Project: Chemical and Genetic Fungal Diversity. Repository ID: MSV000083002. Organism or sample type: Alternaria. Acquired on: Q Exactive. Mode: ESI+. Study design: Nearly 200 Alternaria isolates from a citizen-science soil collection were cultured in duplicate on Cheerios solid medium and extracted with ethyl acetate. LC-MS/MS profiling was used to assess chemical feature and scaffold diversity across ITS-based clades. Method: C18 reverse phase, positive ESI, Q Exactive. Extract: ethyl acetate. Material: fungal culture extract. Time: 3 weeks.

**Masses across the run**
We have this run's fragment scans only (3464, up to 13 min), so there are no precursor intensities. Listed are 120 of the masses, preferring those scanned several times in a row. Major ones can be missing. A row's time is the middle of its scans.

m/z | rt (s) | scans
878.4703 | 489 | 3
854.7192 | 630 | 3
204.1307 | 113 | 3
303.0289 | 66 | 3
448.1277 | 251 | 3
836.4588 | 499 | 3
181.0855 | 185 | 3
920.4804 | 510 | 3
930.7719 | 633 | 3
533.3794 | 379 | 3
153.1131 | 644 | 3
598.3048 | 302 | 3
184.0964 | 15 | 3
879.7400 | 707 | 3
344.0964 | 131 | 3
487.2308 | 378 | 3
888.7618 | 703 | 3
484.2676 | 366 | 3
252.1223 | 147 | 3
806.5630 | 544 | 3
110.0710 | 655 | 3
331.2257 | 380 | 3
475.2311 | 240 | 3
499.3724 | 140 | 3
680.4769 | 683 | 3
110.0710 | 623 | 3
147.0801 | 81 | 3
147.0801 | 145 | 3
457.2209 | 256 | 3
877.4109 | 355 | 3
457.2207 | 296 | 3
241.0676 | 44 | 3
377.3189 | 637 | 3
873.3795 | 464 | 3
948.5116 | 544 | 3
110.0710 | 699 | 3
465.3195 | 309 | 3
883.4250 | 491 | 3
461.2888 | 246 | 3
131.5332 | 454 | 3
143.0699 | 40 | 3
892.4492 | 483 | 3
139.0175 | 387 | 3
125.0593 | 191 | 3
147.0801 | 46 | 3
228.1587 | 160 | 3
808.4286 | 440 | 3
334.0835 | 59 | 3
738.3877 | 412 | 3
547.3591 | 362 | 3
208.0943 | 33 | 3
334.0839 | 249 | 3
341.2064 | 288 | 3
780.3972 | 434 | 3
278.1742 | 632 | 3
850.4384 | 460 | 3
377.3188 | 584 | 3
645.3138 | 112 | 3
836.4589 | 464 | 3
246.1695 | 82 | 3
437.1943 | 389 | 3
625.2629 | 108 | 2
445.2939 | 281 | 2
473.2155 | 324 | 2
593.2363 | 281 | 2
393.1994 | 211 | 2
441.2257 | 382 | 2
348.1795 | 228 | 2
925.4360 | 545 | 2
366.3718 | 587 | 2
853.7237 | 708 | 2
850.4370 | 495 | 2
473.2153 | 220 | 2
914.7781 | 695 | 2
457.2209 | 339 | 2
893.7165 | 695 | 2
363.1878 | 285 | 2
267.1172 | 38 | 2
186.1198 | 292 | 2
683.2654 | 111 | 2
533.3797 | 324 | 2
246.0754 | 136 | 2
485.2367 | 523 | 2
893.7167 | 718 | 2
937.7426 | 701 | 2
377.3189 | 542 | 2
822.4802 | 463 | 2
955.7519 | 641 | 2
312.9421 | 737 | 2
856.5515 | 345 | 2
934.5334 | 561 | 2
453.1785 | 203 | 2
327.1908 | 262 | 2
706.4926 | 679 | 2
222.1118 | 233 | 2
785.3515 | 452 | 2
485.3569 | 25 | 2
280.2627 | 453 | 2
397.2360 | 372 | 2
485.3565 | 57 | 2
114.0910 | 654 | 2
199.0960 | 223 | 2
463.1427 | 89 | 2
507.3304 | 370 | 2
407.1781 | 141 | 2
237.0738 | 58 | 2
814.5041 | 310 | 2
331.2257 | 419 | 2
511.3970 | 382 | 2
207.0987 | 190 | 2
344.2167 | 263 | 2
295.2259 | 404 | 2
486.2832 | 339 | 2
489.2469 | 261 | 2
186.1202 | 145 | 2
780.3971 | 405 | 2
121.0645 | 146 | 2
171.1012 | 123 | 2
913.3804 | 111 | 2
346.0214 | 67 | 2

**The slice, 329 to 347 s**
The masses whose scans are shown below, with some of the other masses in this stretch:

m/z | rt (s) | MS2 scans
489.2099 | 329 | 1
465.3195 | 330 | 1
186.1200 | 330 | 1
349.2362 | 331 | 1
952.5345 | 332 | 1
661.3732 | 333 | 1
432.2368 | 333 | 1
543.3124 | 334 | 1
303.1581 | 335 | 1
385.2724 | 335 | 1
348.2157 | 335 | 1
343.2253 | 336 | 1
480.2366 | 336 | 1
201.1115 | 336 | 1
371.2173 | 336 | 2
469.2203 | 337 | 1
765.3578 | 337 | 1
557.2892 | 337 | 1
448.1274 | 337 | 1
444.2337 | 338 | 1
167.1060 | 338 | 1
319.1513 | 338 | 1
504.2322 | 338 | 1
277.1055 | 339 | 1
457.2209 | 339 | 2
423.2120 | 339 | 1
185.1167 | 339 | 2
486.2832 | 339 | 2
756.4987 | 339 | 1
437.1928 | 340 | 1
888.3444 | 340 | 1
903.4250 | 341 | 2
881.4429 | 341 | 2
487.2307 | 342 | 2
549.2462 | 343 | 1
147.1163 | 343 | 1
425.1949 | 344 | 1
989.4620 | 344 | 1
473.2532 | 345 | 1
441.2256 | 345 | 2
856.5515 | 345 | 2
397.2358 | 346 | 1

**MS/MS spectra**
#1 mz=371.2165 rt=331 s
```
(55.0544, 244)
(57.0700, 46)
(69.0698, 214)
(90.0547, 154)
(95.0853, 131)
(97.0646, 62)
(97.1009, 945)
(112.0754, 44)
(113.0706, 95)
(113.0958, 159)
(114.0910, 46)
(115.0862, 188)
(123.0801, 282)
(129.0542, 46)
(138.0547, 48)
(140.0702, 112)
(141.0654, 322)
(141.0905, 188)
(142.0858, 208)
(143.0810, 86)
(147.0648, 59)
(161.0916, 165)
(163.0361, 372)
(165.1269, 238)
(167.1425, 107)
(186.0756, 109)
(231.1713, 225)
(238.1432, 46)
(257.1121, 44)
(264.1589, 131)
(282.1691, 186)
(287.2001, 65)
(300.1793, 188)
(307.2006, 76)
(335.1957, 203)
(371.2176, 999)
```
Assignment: C21H32NaO4+; most likely C21H32O4 as [M+Na]+. No structure assigned. A better scan would help confirm this.
Assigned peaks: 371.2176 C21H32NaO4+ precursor; 287.2001 C19H27O2+ (loss of C2H5NaO2); 231.1713 C14H24NaO+; 167.1425 C11H19O+; 165.1269 C11H17O+; 163.0361 C7H8NaO3+; 147.0648 C6H11O4+; 141.0905 C8H13O2+; 129.0542 C6H9O3+; 123.0801 C8H11O+; 113.0958 C7H13O+; 97.1009 C7H13+; 97.0646 C6H9O+; 95.0853 C7H11+; 69.0698 C5H9+; 57.0700 C4H9+; 55.0544 C4H7+

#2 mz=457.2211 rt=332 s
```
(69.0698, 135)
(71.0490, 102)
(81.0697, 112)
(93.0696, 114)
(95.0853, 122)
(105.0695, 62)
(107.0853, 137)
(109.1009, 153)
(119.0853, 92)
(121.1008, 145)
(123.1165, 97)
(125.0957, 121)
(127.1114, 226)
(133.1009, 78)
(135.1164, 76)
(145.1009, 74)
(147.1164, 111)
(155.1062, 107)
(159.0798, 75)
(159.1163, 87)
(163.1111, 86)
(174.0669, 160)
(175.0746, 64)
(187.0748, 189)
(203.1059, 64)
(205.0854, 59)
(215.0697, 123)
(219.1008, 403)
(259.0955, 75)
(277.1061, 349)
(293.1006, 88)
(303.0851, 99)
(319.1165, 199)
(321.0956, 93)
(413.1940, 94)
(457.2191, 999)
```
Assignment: Tentative composition C26H33O7+.
Assigned peaks: 457.2191 C26H33O7+ precursor; 413.1940 C24H29O6+ (loss of C2H4O); 321.0956 C16H17O7+; 319.1165 C17H19O6+; 303.0851 C16H15O6+; 293.1006 C15H17O6+; 277.1061 C15H17O5+; 259.0955 C15H15O4+; 219.1008 C13H15O3+; 215.0697 C13H11O3+; 205.0854 C12H13O3+; 203.1059 C13H15O2+; 187.0748 C12H11O2+; 175.0746 C11H11O2+; 174.0669 C11H10O2+•; 163.1111 C11H15O+; 159.1163 C12H15+; 159.0798 C11H11O+; 155.1062 C9H15O2+; 147.1164 C11H15+; 145.1009 C11H13+; 135.1164 C10H15+; 133.1009 C10H13+; 127.1114 C8H15O+; 125.0957 C8H13O+; 123.1165 C9H15+; 121.1008 C9H13+; 119.0853 C9H11+; 109.1009 C8H13+; 107.0853 C8H11+; 105.0695 C8H9+; 95.0853 C7H11+; 93.0696 C7H9+; 81.0697 C6H9+; 71.0490 C4H7O+; 69.0698 C5H9+

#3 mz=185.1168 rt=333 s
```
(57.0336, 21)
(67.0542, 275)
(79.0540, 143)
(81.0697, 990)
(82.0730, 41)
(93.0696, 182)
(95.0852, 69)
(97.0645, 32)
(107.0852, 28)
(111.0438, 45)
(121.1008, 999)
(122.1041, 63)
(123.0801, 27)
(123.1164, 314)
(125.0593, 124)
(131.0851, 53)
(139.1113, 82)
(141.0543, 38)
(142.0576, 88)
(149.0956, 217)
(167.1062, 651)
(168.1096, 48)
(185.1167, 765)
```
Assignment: C10H17O3+; most likely C10H16O3 as [M+H]+. No structure assigned.
Assigned peaks: 185.1167 C10H17O3+ precursor; 167.1062 C10H15O2+ (loss of H2O); 149.0956 C10H13O+ (loss of 2 H2O); 139.1113 C9H15O+ (loss of CH2O2); 131.0851 C10H11+ (loss of 3 H2O); 125.0593 C7H9O2+ (loss of C3H8O); 123.1164 C9H15+ (loss of CH2O3); 121.1008 C9H13+ (loss of CH2O2 + H2O); 111.0438 C6H7O2+ (loss of C4H10O); 95.0852 C7H11+ (loss of C3H6O3); 93.0696 C7H9+ (loss of C3H8O3); 81.0697 C6H9+; 79.0540 C6H7+; 67.0542 C5H7+

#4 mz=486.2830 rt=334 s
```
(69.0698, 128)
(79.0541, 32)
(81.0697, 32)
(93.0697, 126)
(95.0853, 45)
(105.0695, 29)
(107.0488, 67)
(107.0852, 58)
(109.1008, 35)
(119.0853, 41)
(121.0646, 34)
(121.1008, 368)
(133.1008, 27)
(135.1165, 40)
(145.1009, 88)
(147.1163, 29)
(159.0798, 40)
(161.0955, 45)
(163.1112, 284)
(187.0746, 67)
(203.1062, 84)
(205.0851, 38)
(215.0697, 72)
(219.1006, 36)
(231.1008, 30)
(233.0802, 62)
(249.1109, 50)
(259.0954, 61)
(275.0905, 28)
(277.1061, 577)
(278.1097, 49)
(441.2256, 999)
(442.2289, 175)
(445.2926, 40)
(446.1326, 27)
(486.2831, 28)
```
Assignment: C28H40NO6+; most likely C28H36O6 as [M+NH4]+. No structure assigned.
Assigned peaks: 486.2831 C28H40NO6+ precursor; 441.2256 C26H33O6+ (loss of C2H7N); 277.1061 C15H17O5+; 259.0954 C15H15O4+; 249.1109 C14H17O4+; 233.0802 C13H13O4+; 215.0697 C13H11O3+; 203.1062 C13H15O2+; 187.0746 C12H11O2+; 163.1112 C11H15O+; 161.0955 C11H13O+; 159.0798 C11H11O+; 145.1009 C11H13+; 121.1008 C9H13+; 119.0853 C9H11+; 107.0852 C8H11+; 107.0488 C7H7O+; 95.0853 C7H11+; 93.0697 C7H9+; 69.0698 C5H9+

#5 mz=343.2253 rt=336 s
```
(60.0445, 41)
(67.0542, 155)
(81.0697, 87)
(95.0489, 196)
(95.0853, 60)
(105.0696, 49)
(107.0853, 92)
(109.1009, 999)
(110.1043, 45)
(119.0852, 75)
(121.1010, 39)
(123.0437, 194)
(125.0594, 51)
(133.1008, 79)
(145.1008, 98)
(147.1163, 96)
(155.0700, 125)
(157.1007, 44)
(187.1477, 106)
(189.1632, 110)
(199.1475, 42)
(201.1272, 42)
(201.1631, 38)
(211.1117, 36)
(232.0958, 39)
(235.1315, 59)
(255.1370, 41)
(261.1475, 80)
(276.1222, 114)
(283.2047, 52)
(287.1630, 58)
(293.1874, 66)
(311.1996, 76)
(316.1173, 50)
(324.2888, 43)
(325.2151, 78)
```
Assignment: Ion formula C22H31O3+; adduct and structure open.
Assigned peaks: 325.2151 C22H29O2+ (loss of H2O); 311.1996 C21H27O2+ (loss of CH4O); 287.1630 C18H23O3+ (loss of C4H8); 283.2047 C20H27O+ (loss of C2H4O2); 261.1475 C16H21O3+ (loss of C6H10); 255.1370 C17H19O2+ (loss of C5H12O); 235.1315 C14H19O3+; 201.1272 C14H17O+; 199.1475 C15H19+; 189.1632 C14H21+; 187.1477 C14H19+; 157.1007 C12H13+; 155.0700 C8H11O3+; 147.1163 C11H15+; 145.1008 C11H13+; 133.1008 C10H13+; 125.0594 C7H9O2+; 123.0437 C7H7O2+; 119.0852 C9H11+; 109.1009 C8H13+; 107.0853 C8H11+; 105.0696 C8H9+; 95.0853 C7H11+; 95.0489 C6H7O+; 81.0697 C6H9+; 67.0542 C5H7+

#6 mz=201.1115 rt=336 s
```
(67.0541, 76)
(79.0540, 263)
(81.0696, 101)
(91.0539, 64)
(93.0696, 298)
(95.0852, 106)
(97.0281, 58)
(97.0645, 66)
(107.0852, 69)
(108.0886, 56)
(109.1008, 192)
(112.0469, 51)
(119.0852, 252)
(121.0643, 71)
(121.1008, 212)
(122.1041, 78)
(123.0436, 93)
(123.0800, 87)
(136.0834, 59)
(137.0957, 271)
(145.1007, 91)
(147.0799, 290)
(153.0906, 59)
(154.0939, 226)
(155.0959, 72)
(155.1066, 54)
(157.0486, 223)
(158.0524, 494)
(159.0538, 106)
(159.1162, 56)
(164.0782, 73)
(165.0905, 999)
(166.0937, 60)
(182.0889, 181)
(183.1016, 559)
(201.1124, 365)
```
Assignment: C10H17O4+; most likely C10H16O4 as [M+H]+. No structure assigned.
Assigned peaks: 201.1124 C10H17O4+ precursor; 183.1016 C10H15O3+ (loss of H2O); 165.0905 C10H13O2+ (loss of 2 H2O); 157.0486 C7H9O4+ (loss of C3H8); 155.1066 C9H15O2+ (loss of CH2O2); 153.0906 C9H13O2+ (loss of CH4O2); 147.0799 C10H11O+ (loss of 3 H2O); 137.0957 C9H13O+ (loss of CH2O2 + H2O); 123.0800 C8H11O+ (loss of C2H6O3); 123.0436 C7H7O2+; 121.1008 C9H13+ (loss of CH4O4); 121.0643 C8H9O+; 119.0852 C9H11+; 109.1008 C8H13+ (loss of C2H4O4); 107.0852 C8H11+ (loss of C2H6O4); 97.0645 C6H9O+; 97.0281 C5H5O2+; 95.0852 C7H11+; 93.0696 C7H9+; 91.0539 C7H7+; 81.0696 C6H9+; 79.0540 C6H7+; 67.0541 C5H7+

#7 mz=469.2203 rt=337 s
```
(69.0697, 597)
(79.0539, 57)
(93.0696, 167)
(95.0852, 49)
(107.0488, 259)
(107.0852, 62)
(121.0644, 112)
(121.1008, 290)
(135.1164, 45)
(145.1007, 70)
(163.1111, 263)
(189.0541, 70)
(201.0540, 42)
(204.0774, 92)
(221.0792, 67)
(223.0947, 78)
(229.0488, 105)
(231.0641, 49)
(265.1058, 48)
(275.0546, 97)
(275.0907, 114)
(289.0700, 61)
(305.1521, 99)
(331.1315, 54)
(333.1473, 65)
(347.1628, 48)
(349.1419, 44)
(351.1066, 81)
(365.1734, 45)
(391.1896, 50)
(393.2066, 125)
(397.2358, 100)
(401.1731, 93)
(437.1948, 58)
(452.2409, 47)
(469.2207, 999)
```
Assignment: Ion formula C27H33O7+; adduct and structure open.
Assigned peaks: 469.2207 C27H33O7+ precursor; 437.1948 C26H29O6+ (loss of CH4O); 401.1731 C26H25O4+; 397.2358 C25H33O4+ (loss of C2O3); 391.1896 C25H27O4+ (loss of C2H6O3); 365.1734 C23H25O4+; 349.1419 C22H21O4+; 347.1628 C23H23O3+; 333.1473 C22H21O3+; 305.1521 C21H21O2+; 289.0700 C15H13O6+; 275.0907 C15H15O5+; 275.0546 C14H11O6+; 265.1058 C14H17O5+; 231.0641 C13H11O4+; 229.0488 C13H9O4+; 204.0774 C12H12O3+•; 201.0540 C12H9O3+; 189.0541 C11H9O3+; 163.1111 C11H15O+; 145.1007 C11H13+; 135.1164 C10H15+; 121.1008 C9H13+; 121.0644 C8H9O+; 107.0852 C8H11+; 107.0488 C7H7O+; 95.0852 C7H11+; 93.0696 C7H9+; 79.0539 C6H7+; 69.0697 C5H9+

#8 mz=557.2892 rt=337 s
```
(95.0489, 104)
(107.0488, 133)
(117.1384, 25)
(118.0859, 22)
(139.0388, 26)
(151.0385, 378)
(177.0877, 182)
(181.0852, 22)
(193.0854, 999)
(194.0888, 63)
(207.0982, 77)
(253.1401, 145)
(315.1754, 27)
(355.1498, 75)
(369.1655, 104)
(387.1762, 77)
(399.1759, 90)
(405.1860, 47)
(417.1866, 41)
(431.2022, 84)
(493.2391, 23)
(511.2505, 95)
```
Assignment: Low-mass fragments fit 107.0488 C7H7O+, 95.0489 C6H7O+.

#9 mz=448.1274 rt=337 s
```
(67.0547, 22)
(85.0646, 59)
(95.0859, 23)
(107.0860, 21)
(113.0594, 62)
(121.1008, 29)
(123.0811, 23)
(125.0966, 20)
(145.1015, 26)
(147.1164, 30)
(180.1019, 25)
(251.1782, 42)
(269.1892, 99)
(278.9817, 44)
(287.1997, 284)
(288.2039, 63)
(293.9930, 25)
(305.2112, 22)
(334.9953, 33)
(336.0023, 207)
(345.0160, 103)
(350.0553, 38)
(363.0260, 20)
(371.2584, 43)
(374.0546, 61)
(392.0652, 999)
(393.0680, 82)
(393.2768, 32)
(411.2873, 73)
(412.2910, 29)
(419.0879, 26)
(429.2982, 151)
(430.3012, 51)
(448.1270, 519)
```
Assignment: Reads as metal adduct ion.

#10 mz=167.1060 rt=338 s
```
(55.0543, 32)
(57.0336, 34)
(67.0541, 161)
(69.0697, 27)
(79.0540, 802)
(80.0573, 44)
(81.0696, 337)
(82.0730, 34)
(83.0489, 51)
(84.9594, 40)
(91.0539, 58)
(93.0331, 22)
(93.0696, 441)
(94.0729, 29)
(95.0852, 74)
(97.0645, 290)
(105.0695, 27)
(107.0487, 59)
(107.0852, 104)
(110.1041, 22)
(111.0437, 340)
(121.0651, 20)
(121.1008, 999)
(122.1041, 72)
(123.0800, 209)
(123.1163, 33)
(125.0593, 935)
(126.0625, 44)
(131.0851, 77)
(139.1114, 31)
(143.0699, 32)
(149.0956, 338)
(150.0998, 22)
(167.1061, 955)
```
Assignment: Ion formula C10H15O2+; adduct and structure open.
Assigned peaks: 167.1061 C10H15O2+ precursor; 149.0956 C10H13O+ (loss of H2O); 131.0851 C10H11+ (loss of 2 H2O); 125.0593 C7H9O2+ (loss of C3H6); 123.0800 C8H11O+ (loss of C2H4O); 121.1008 C9H13+ (loss of CH2O2); 111.0437 C6H7O2+ (loss of C4H8); 107.0852 C8H11+ (loss of C2H4O2); 107.0487 C7H7O+ (loss of C3H8O); 97.0645 C6H9O+ (loss of C4H6O); 95.0852 C7H11+ (loss of C3H4O2); 93.0696 C7H9+ (loss of C3H6O2); 91.0539 C7H7+ (loss of C3H8O2); 83.0489 C5H7O+ (loss of C5H8O); 81.0696 C6H9+ (loss of C4H6O2); 79.0540 C6H7+ (loss of C4H8O2); 67.0541 C5H7+

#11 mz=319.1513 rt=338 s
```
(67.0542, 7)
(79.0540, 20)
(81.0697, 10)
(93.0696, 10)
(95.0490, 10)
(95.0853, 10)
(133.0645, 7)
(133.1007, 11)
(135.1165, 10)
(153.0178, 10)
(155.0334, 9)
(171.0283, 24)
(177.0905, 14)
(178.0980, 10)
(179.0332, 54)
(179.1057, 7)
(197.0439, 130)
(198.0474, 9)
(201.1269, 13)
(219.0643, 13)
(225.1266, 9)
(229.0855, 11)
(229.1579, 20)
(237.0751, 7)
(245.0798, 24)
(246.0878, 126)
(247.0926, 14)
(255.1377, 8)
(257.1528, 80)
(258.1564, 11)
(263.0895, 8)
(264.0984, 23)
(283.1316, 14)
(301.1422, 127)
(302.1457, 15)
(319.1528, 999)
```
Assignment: C18H23O5+; most likely C18H22O5 as [M+H]+. No structure assigned.
Assigned peaks: 319.1528 C18H23O5+ precursor; 301.1422 C18H21O4+ (loss of H2O); 283.1316 C18H19O3+ (loss of 2 H2O); 264.0984 C14H16O5+•; 257.1528 C17H21O2+ (loss of CH2O3); 255.1377 C17H19O2+ (loss of CH2O2 + H2O); 246.0878 C14H14O4+•; 245.0798 C14H13O4+ (loss of C4H10O); 237.0751 C12H13O5+ (loss of C6H10); 229.1579 C16H21O+ (loss of C2H2O4); 229.0855 C14H13O3+ (loss of C4H10O2); 225.1266 C16H17O+ (loss of C2H6O4); 219.0643 C12H11O4+; 201.1269 C14H17O+; 197.0439 C9H9O5+; 179.1057 C11H15O2+; 179.0332 C9H7O4+; 177.0905 C11H13O2+; 171.0283 C7H7O5+; 155.0334 C7H7O4+; 153.0178 C7H5O4+; 135.1165 C10H15+; 133.1007 C10H13+; 133.0645 C9H9O+; 95.0853 C7H11+; 95.0490 C6H7O+; 93.0696 C7H9+; 81.0697 C6H9+; 79.0540 C6H7+; 67.0542 C5H7+

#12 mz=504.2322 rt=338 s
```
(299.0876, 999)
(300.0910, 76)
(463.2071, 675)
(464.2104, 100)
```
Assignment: Tentative composition C23H40KNNaO7+. This ion alone may not settle the call.
Assigned peaks: 299.0876 C12H20KO6+

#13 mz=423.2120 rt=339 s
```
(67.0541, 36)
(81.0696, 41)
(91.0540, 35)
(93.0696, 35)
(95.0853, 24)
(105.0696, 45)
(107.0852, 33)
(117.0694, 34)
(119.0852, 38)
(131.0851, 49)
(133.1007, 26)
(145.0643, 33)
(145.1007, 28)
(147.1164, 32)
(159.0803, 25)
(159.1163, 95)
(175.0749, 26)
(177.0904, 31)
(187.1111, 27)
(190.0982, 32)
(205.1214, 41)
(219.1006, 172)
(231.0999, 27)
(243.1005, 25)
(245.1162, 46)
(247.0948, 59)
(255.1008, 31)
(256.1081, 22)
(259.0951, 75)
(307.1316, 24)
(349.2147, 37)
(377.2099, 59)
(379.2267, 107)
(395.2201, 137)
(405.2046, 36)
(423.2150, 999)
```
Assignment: Low-mass fragments fit 159.1163 C12H15+, 147.1164 C11H15+, 145.1007 C11H13+, 133.1007 C10H13+, 131.0851 C10H11+, 119.0852 C9H11+, 117.0694 C9H9+, 107.0852 C8H11+, 105.0696 C8H9+, 95.0853 C7H11+, 93.0696 C7H9+, 91.0540 C7H7+, 81.0696 C6H9+, 67.0541 C5H7+. Often a marker: 91.0540 (benzyl or tropylium); isomers are possible.

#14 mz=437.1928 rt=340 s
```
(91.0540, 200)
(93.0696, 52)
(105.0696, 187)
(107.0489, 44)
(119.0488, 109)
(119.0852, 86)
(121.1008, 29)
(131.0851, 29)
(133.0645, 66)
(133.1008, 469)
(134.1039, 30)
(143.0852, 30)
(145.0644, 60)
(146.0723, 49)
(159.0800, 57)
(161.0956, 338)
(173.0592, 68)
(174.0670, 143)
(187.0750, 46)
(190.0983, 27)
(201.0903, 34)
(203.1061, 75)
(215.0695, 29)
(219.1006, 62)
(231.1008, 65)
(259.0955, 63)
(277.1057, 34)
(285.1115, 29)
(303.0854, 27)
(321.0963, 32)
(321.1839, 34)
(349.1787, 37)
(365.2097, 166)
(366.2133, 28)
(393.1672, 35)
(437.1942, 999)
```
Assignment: Tentative composition C26H29O6+. Possibly formed in the source.
Assigned peaks: 437.1942 C26H29O6+ precursor; 393.1672 C24H25O5+ (loss of C2H4O); 365.2097 C24H29O3+ (loss of C2O3); 349.1787 C23H25O3+ (loss of C3H4O3); 321.1839 C22H25O2+; 303.0854 C16H15O6+; 285.1115 C17H17O4+; 277.1057 C15H17O5+; 259.0955 C15H15O4+; 231.1008 C14H15O3+; 219.1006 C13H15O3+; 215.0695 C13H11O3+; 203.1061 C13H15O2+; 201.0903 C13H13O2+; 187.0750 C12H11O2+; 174.0670 C11H10O2+•; 173.0592 C11H9O2+; 161.0956 C11H13O+; 159.0800 C11H11O+; 146.0723 C10H10O+•; 145.0644 C10H9O+; 143.0852 C11H11+; 133.1008 C10H13+; 133.0645 C9H9O+; 131.0851 C10H11+; 121.1008 C9H13+; 119.0852 C9H11+; 119.0488 C8H7O+; 107.0489 C7H7O+; 105.0696 C8H9+; 93.0696 C7H9+; 91.0540 C7H7+

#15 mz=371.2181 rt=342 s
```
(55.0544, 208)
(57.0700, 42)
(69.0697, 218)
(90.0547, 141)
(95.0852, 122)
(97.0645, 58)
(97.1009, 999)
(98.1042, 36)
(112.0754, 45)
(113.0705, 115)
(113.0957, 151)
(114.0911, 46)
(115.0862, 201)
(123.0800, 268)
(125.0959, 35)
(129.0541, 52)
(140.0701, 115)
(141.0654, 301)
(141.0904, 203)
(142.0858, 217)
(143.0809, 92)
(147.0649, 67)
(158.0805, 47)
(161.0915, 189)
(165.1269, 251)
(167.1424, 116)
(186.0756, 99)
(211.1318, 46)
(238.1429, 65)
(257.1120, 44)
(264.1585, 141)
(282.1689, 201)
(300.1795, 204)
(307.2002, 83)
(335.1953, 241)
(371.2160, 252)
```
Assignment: C21H32NaO4+; most likely C21H32O4 as [M+Na]+. No structure assigned. A better scan would help confirm this.
Assigned peaks: 371.2160 C21H32NaO4+ precursor; 211.1318 C12H19O3+; 167.1424 C11H19O+; 165.1269 C11H17O+; 147.0649 C6H11O4+; 141.0904 C8H13O2+; 129.0541 C6H9O3+; 123.0800 C8H11O+; 113.0957 C7H13O+; 97.1009 C7H13+; 97.0645 C6H9O+; 95.0852 C7H11+; 69.0697 C5H9+; 57.0700 C4H9+; 55.0544 C4H7+

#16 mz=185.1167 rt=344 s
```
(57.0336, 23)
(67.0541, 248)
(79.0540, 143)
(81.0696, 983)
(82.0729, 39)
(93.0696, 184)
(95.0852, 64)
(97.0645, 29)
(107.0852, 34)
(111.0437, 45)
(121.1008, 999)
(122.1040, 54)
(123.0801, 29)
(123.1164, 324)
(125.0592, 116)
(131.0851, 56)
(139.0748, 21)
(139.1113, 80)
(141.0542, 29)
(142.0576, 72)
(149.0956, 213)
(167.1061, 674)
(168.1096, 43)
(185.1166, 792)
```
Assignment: C10H17O3+; most likely C10H16O3 as [M+H]+. No structure assigned.
Assigned peaks: 185.1166 C10H17O3+ precursor; 167.1061 C10H15O2+ (loss of H2O); 149.0956 C10H13O+ (loss of 2 H2O); 139.1113 C9H15O+ (loss of CH2O2); 131.0851 C10H11+ (loss of 3 H2O); 125.0592 C7H9O2+ (loss of C3H8O); 123.1164 C9H15+ (loss of CH2O3); 121.1008 C9H13+ (loss of CH2O2 + H2O); 111.0437 C6H7O2+ (loss of C4H10O); 95.0852 C7H11+ (loss of C3H6O3); 93.0696 C7H9+ (loss of C3H8O3); 81.0696 C6H9+; 79.0540 C6H7+; 67.0541 C5H7+

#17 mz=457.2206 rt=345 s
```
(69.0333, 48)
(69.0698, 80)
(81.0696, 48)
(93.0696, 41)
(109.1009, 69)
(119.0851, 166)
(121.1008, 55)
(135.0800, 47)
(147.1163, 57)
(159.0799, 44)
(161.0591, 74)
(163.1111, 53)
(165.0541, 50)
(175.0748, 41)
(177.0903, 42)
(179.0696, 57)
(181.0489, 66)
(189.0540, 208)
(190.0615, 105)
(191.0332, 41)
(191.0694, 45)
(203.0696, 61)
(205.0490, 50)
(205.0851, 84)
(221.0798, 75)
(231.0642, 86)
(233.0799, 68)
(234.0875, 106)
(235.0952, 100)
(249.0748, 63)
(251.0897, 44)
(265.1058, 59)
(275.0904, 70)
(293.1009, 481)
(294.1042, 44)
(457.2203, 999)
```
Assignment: Tentative composition C26H33O7+.
Assigned peaks: 457.2203 C26H33O7+ precursor; 293.1009 C15H17O6+; 275.0904 C15H15O5+; 265.1058 C14H17O5+; 249.0748 C13H13O5+; 235.0952 C13H15O4+; 234.0875 C13H14O4+•; 233.0799 C13H13O4+; 231.0642 C13H11O4+; 221.0798 C12H13O4+; 205.0851 C12H13O3+; 205.0490 C11H9O4+; 203.0696 C12H11O3+; 191.0694 C11H11O3+; 191.0332 C10H7O4+; 190.0615 C11H10O3+•; 189.0540 C11H9O3+; 181.0489 C9H9O4+; 179.0696 C10H11O3+; 177.0903 C11H13O2+; 175.0748 C11H11O2+; 165.0541 C9H9O3+; 163.1111 C11H15O+; 161.0591 C10H9O2+; 159.0799 C11H11O+; 147.1163 C11H15+; 135.0800 C9H11O+; 121.1008 C9H13+; 119.0851 C9H11+; 109.1009 C8H13+; 93.0696 C7H9+; 81.0696 C6H9+; 69.0698 C5H9+; 69.0333 C4H5O+

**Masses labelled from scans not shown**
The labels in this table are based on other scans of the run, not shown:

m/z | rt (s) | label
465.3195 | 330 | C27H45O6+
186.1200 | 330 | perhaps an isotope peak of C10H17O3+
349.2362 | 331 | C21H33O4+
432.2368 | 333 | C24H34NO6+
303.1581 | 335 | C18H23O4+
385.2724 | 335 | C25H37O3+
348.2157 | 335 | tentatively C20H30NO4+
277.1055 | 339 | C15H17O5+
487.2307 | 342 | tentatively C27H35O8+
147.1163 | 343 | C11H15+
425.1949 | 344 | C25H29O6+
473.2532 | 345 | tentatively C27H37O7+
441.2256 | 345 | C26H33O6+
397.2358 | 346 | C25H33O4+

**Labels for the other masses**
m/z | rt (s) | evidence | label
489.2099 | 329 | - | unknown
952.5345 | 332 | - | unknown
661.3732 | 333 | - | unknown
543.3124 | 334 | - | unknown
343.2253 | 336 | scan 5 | C22H31O3+
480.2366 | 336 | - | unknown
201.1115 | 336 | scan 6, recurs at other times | probably C10H16O4 [M+H]+ (perhaps background, or a peak's tail)
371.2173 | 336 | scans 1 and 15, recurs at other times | probably C21H32O4 [M+Na]+ (perhaps background, or a peak's tail)
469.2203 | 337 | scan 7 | C27H33O7+
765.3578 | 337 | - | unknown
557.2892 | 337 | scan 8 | unknown
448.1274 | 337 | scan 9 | probably a metal adduct ion
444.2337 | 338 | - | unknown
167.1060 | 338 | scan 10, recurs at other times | C10H15O2+ (perhaps background, or a peak's tail)
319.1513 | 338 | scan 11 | probably C18H22O5 [M+H]+
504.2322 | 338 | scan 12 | tentatively C23H40KNNaO7+
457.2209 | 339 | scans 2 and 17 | tentatively C26H33O7+
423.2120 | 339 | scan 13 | unknown
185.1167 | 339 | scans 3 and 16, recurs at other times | probably C10H16O3 [M+H]+ (perhaps background, or a peak's tail)
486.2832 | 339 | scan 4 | probably C28H36O6 [M+NH4]+
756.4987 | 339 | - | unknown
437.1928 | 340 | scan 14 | tentatively C26H29O6+
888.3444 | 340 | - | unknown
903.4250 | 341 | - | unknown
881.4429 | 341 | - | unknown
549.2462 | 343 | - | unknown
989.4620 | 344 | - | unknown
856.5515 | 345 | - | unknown